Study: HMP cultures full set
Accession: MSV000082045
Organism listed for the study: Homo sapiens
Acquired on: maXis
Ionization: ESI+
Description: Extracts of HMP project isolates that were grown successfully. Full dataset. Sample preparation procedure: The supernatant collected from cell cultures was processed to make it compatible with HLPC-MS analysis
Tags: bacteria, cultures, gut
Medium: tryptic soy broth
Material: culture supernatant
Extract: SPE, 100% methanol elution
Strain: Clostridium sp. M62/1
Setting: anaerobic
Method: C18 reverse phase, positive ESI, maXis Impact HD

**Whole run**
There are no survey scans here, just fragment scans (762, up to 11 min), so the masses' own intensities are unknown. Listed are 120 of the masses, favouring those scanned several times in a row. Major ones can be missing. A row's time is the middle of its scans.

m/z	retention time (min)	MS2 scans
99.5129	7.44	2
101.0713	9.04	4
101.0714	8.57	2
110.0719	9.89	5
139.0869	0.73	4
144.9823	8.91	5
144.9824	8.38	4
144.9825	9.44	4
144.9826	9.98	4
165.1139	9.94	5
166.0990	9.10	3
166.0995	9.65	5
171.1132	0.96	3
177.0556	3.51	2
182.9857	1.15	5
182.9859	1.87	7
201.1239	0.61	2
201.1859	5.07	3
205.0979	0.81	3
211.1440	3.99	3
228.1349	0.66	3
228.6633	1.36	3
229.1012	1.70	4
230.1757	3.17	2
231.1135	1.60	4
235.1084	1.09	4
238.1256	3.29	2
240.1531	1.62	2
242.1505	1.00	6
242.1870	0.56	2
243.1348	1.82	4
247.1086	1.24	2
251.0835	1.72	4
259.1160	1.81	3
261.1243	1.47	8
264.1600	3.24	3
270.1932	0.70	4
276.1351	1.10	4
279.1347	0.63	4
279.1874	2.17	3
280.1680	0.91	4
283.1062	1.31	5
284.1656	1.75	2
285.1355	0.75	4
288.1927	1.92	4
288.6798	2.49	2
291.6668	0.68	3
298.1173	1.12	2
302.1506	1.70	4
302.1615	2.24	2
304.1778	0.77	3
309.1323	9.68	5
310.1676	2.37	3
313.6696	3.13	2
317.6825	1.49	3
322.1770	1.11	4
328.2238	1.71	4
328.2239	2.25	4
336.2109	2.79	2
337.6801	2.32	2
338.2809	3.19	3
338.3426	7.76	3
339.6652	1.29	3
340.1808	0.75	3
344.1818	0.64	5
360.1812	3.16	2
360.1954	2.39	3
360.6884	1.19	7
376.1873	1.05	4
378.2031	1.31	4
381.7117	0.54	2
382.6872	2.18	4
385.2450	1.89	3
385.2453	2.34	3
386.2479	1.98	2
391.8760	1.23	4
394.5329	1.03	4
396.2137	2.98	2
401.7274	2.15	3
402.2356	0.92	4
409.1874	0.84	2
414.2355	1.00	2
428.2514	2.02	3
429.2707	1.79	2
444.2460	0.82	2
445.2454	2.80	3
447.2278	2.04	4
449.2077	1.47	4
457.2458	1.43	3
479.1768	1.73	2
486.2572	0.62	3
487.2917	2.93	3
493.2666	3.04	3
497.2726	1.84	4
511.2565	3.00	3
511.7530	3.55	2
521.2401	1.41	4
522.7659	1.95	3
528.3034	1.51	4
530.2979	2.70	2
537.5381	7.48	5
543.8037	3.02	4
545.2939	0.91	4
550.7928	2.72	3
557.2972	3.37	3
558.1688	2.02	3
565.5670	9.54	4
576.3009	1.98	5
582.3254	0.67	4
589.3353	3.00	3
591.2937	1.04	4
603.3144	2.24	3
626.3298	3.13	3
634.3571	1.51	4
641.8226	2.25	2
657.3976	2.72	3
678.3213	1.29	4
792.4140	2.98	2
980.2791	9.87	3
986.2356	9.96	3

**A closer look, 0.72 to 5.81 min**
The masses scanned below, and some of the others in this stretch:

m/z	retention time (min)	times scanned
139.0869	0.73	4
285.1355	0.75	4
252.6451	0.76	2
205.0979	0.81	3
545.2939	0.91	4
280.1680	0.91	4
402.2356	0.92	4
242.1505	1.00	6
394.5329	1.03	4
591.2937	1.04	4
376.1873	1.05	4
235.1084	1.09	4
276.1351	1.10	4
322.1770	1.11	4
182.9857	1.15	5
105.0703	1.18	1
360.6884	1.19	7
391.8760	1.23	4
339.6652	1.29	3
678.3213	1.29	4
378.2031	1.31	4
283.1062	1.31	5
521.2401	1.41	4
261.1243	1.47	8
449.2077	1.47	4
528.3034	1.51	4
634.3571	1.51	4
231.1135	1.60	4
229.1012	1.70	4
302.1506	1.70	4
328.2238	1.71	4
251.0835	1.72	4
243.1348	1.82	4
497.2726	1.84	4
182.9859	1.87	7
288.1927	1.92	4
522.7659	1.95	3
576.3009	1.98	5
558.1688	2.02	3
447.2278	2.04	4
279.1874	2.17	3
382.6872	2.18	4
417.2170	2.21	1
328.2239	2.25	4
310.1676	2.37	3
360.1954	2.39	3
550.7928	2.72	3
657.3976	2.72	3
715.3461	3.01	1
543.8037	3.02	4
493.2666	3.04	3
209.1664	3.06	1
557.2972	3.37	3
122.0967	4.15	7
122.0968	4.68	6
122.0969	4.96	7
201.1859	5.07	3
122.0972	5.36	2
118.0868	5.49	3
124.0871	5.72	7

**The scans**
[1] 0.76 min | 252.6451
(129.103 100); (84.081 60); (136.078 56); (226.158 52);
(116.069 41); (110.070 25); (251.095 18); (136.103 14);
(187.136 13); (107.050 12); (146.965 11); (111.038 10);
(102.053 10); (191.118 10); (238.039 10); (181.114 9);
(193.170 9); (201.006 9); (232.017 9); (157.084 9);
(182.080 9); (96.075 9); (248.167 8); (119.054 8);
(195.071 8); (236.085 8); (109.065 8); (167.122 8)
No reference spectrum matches. No formula scored well.

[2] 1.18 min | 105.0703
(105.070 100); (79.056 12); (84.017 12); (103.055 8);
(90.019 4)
Ion formula C8H9+; adduct and structure open. A better scan would help confirm this.

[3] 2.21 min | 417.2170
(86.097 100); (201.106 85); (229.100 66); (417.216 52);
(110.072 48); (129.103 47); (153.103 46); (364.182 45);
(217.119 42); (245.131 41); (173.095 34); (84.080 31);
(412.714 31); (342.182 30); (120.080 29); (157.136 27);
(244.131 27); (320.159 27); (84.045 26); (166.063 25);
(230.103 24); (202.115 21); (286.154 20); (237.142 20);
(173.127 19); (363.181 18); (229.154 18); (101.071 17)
Likely formula C18H32N4O5S ([M+H]+, ion C18H33N4O5S+). A better scan would help confirm this.
Peak formulas, by exact mass:
84.045 C4H6NO+
84.080 C5H10N+
86.097 C5H12N+
101.071 C4H9N2O+
120.080 C8H10N+
129.103 C6H13N2O+
173.095 C12H13O+
173.127 C8H17N2O2+
201.106 C9H17N2OS+
217.119 C9H17N2O4+
229.154 C11H21N2O3+
237.142 C13H21N2S+
244.131 C15H18NO2+
245.131 C11H21N2O2S+
286.154 C16H20N3O2+
320.159 C16H22N3O4+
342.182 C16H28N3O3S+ (loss of C2H5NO2)
417.216 precursor

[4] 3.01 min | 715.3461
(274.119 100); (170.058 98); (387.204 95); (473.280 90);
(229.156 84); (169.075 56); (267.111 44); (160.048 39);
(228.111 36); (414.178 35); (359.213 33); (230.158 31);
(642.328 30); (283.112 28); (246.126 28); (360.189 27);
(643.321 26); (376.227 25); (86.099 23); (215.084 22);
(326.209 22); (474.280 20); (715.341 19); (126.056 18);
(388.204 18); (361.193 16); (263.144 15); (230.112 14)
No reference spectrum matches. No formula scored well.

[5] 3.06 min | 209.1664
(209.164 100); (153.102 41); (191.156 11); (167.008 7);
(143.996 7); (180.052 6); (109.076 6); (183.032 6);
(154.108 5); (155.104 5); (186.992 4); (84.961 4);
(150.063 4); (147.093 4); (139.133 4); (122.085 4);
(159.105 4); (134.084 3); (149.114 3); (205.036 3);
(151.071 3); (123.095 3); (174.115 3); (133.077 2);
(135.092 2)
Ion formula C12H21N2O+; adduct and structure open. A better scan would help confirm this.

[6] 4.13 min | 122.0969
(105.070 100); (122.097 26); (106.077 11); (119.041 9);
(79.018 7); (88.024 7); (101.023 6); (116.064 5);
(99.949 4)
Ion formula C8H12N+; adduct and structure open. A better scan would help confirm this.
Peak formulas, by exact mass:
105.070 C8H9+ (loss of NH3)
106.077 C8H10+•
122.097 precursor

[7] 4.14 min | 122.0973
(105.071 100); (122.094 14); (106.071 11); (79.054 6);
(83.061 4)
Ion formula C8H12N+; adduct and structure open. A better scan would help confirm this.

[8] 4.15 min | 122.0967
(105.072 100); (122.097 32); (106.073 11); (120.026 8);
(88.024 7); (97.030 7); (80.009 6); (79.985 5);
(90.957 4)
Tentative composition C8H12N+. A better scan would help confirm this.

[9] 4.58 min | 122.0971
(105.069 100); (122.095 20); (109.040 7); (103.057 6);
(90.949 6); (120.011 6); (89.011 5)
Tentative composition C8H12N+.
Peak formulas, by exact mass:
105.069 C8H9+ (loss of NH3)
122.095 precursor

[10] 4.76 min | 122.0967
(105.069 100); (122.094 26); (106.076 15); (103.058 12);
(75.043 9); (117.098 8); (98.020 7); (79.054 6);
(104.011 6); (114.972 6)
Ion formula C8H12N+; adduct and structure open. Class: Benzene and substituted derivatives. A better scan would help confirm this.
Peak formulas, by exact mass:
79.054 C6H7+ (loss of C2H5N)
105.069 C8H9+ (loss of NH3)

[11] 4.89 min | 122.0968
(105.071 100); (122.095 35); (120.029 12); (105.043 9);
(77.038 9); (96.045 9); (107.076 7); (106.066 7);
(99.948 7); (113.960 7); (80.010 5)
Ion formula C8H12N+; adduct and structure open. A better scan would help confirm this.

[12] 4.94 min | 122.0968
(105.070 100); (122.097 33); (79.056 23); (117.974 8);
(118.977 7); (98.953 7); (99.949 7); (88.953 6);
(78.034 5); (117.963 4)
Ion formula C8H12N+; adduct and structure open. A better scan would help confirm this.
Peak formulas, by exact mass:
78.034 C5H4N+ (loss of C3H8)
105.070 C8H9+ (loss of NH3)
122.097 precursor

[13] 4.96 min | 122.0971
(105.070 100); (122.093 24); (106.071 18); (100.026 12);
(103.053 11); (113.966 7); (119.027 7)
Tentative composition C8H12N+. A better scan would help confirm this.
Peak formulas, by exact mass:
105.070 C8H9+ (loss of NH3)

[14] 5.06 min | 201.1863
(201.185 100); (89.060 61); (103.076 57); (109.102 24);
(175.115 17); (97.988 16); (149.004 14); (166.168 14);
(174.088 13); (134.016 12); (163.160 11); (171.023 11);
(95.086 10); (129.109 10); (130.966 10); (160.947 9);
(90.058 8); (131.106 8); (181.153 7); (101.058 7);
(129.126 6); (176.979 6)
Ion formula C12H25O2+; adduct and structure open. A better scan would help confirm this.

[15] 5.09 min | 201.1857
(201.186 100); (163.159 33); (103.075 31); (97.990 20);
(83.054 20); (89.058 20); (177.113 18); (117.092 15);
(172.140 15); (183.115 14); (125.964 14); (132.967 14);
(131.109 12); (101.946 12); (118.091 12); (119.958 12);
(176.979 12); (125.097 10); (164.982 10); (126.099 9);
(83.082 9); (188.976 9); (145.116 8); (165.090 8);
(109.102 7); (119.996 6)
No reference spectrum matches. No formula scored well. Low-mass fragments fit 117.092 C6H13O2+.

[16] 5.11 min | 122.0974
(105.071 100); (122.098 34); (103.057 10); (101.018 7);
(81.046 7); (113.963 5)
Tentative composition C8H12N+. A better scan would help confirm this.

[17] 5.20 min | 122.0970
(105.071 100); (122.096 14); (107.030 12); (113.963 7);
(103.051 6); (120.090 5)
Ion formula C8H12N+; adduct and structure open. A better scan would help confirm this.

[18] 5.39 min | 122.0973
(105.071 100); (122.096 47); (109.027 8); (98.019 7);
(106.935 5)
Tentative composition C5H13FNO+.
Peak formulas, by exact mass:
105.071 C5H10FO+ (loss of NH3)
122.096 precursor

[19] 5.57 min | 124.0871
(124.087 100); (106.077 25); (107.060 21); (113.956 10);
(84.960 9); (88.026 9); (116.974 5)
Likely formula C6H9N3 ([M+H]+, ion C6H10N3+).

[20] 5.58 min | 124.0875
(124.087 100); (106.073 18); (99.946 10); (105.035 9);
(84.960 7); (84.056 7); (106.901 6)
Tentative composition C6H10N3+. A better scan would help confirm this.

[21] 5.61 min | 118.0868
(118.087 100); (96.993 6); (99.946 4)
Ion formula C5H12NO2+; adduct and structure open. A better scan would help confirm this.

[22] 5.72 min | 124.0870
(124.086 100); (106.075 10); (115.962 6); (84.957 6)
Likely formula C6H9N3 ([M+H]+, ion C6H10N3+).

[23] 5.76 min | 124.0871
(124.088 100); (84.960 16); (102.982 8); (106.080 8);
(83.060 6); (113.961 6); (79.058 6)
Tentative composition C6H10N3+. A better scan would help confirm this.

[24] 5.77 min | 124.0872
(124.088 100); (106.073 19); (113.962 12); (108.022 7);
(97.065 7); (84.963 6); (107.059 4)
Likely formula C6H9N3 ([M+H]+, ion C6H10N3+).

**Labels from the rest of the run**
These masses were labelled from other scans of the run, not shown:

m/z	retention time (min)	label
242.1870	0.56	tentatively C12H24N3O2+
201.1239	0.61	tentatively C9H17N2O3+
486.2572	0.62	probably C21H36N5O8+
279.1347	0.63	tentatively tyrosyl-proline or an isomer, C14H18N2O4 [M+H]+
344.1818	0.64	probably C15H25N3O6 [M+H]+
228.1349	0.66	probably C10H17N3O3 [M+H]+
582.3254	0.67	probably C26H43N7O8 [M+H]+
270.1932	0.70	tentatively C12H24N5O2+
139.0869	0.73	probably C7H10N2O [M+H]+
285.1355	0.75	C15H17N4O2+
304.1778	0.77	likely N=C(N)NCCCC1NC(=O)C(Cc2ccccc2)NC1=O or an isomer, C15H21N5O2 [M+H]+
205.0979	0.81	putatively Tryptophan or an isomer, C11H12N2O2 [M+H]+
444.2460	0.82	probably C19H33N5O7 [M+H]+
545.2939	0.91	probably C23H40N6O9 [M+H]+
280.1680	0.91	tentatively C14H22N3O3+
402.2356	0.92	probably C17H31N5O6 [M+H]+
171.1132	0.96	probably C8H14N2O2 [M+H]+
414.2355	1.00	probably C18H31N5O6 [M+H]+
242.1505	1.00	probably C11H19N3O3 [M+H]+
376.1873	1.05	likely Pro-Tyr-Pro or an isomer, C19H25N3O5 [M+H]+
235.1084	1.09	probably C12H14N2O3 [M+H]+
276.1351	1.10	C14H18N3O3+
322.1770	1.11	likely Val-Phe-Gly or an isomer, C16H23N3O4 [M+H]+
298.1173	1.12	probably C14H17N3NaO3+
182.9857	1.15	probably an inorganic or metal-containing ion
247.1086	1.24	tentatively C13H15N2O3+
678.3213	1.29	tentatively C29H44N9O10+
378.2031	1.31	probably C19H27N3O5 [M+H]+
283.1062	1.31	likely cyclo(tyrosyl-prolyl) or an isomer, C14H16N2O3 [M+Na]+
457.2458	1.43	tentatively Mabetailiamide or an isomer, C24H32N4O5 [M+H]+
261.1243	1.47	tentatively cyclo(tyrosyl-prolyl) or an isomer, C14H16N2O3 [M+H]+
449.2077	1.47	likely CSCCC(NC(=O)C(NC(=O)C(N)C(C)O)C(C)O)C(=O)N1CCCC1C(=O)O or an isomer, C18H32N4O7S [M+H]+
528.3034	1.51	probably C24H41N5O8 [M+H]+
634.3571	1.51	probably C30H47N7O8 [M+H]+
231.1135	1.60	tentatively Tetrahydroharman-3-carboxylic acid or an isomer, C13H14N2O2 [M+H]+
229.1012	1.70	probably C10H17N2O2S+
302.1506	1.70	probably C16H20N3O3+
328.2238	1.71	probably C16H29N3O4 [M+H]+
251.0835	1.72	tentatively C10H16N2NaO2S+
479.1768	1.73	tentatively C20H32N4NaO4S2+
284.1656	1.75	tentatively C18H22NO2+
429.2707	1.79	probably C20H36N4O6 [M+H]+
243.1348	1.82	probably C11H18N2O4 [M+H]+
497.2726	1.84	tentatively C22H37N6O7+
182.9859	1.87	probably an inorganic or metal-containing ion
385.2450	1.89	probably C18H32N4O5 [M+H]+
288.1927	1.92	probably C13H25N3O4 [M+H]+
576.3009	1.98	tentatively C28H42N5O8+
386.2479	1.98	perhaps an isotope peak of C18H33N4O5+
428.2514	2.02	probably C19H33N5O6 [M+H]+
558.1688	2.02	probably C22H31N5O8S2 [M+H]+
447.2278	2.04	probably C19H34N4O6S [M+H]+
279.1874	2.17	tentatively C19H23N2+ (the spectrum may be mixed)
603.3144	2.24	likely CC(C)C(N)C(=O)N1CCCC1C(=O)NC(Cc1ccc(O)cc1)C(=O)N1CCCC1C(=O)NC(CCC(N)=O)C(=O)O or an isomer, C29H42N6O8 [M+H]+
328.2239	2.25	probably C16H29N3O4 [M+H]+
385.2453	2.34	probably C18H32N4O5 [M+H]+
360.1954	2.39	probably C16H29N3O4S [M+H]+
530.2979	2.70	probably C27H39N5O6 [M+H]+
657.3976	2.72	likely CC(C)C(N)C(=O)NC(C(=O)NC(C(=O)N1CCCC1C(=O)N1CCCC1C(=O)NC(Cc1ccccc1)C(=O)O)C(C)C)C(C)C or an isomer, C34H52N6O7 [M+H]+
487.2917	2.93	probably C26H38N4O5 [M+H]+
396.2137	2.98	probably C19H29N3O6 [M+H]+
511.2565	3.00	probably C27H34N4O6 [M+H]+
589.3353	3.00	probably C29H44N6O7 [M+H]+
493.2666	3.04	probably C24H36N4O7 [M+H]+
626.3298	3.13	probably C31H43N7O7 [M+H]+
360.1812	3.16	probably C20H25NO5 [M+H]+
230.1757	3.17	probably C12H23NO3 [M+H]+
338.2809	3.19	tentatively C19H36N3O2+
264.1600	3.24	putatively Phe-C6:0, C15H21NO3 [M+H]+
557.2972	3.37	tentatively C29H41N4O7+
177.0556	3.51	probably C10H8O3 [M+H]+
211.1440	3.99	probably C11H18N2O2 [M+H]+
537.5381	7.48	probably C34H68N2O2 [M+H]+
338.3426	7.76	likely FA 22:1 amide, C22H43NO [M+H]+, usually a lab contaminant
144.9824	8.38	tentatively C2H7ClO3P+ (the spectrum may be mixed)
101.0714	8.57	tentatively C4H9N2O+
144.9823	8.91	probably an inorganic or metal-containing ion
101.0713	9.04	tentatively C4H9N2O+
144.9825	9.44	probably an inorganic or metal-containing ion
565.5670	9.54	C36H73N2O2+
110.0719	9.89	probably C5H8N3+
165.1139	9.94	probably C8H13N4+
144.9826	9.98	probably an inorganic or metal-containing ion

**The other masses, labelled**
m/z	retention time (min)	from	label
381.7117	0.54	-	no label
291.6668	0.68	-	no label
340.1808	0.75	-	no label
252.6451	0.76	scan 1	no label
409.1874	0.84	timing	probably [2M+H]+ of the molecule that gives 205.0979 (putatively Tryptophan or an isomer)
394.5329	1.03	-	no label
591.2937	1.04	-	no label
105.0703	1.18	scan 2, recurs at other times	probably C8H9+ (perhaps background, or a peak's tail)
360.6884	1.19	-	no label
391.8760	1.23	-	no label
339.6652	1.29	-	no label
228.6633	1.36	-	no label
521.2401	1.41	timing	probably [2M+H]+ of the molecule that gives 261.1243 (tentatively cyclo(tyrosyl-prolyl) or an isomer)
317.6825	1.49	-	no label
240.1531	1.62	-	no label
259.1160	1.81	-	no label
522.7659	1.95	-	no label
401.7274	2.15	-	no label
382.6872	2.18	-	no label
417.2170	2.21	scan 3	probably C18H32N4O5S [M+H]+
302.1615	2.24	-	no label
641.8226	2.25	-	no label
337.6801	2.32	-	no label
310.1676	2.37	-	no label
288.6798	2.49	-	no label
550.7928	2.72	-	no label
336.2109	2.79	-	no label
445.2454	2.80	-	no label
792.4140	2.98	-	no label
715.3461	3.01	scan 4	no label
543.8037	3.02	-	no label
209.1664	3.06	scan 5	probably C12H21N2O+
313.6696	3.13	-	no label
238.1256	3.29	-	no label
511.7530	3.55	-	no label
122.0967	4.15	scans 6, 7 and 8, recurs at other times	probably C8H12N+ (perhaps background, or a peak's tail)
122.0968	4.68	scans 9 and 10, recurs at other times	tentatively C8H12N+ (perhaps background, or a peak's tail)
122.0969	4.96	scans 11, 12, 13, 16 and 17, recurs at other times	probably C8H12N+ (perhaps background, or a peak's tail)
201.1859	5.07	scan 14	probably C12H25O2+
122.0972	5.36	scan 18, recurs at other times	tentatively C5H13FNO+ (perhaps background, or a peak's tail)
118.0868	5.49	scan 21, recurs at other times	probably C5H12NO2+ (perhaps background, or a peak's tail)
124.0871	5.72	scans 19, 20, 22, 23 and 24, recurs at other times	probably C6H9N3 [M+H]+ (perhaps background, or a peak's tail)
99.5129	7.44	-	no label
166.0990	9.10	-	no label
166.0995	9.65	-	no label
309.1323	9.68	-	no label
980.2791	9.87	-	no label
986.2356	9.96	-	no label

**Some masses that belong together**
- At 0.81 min, 2 masses probably come from one molecule, putatively Tryptophan or an isomer (C11H12N2O2): 205.0979 [M+H]+ and 409.1874 [2M+H]+.
- At 1.47 min, 2 masses probably come from one molecule, tentatively cyclo(tyrosyl-prolyl) or an isomer (C14H16N2O3): 261.1243 [M+H]+ and 521.2401 [2M+H]+.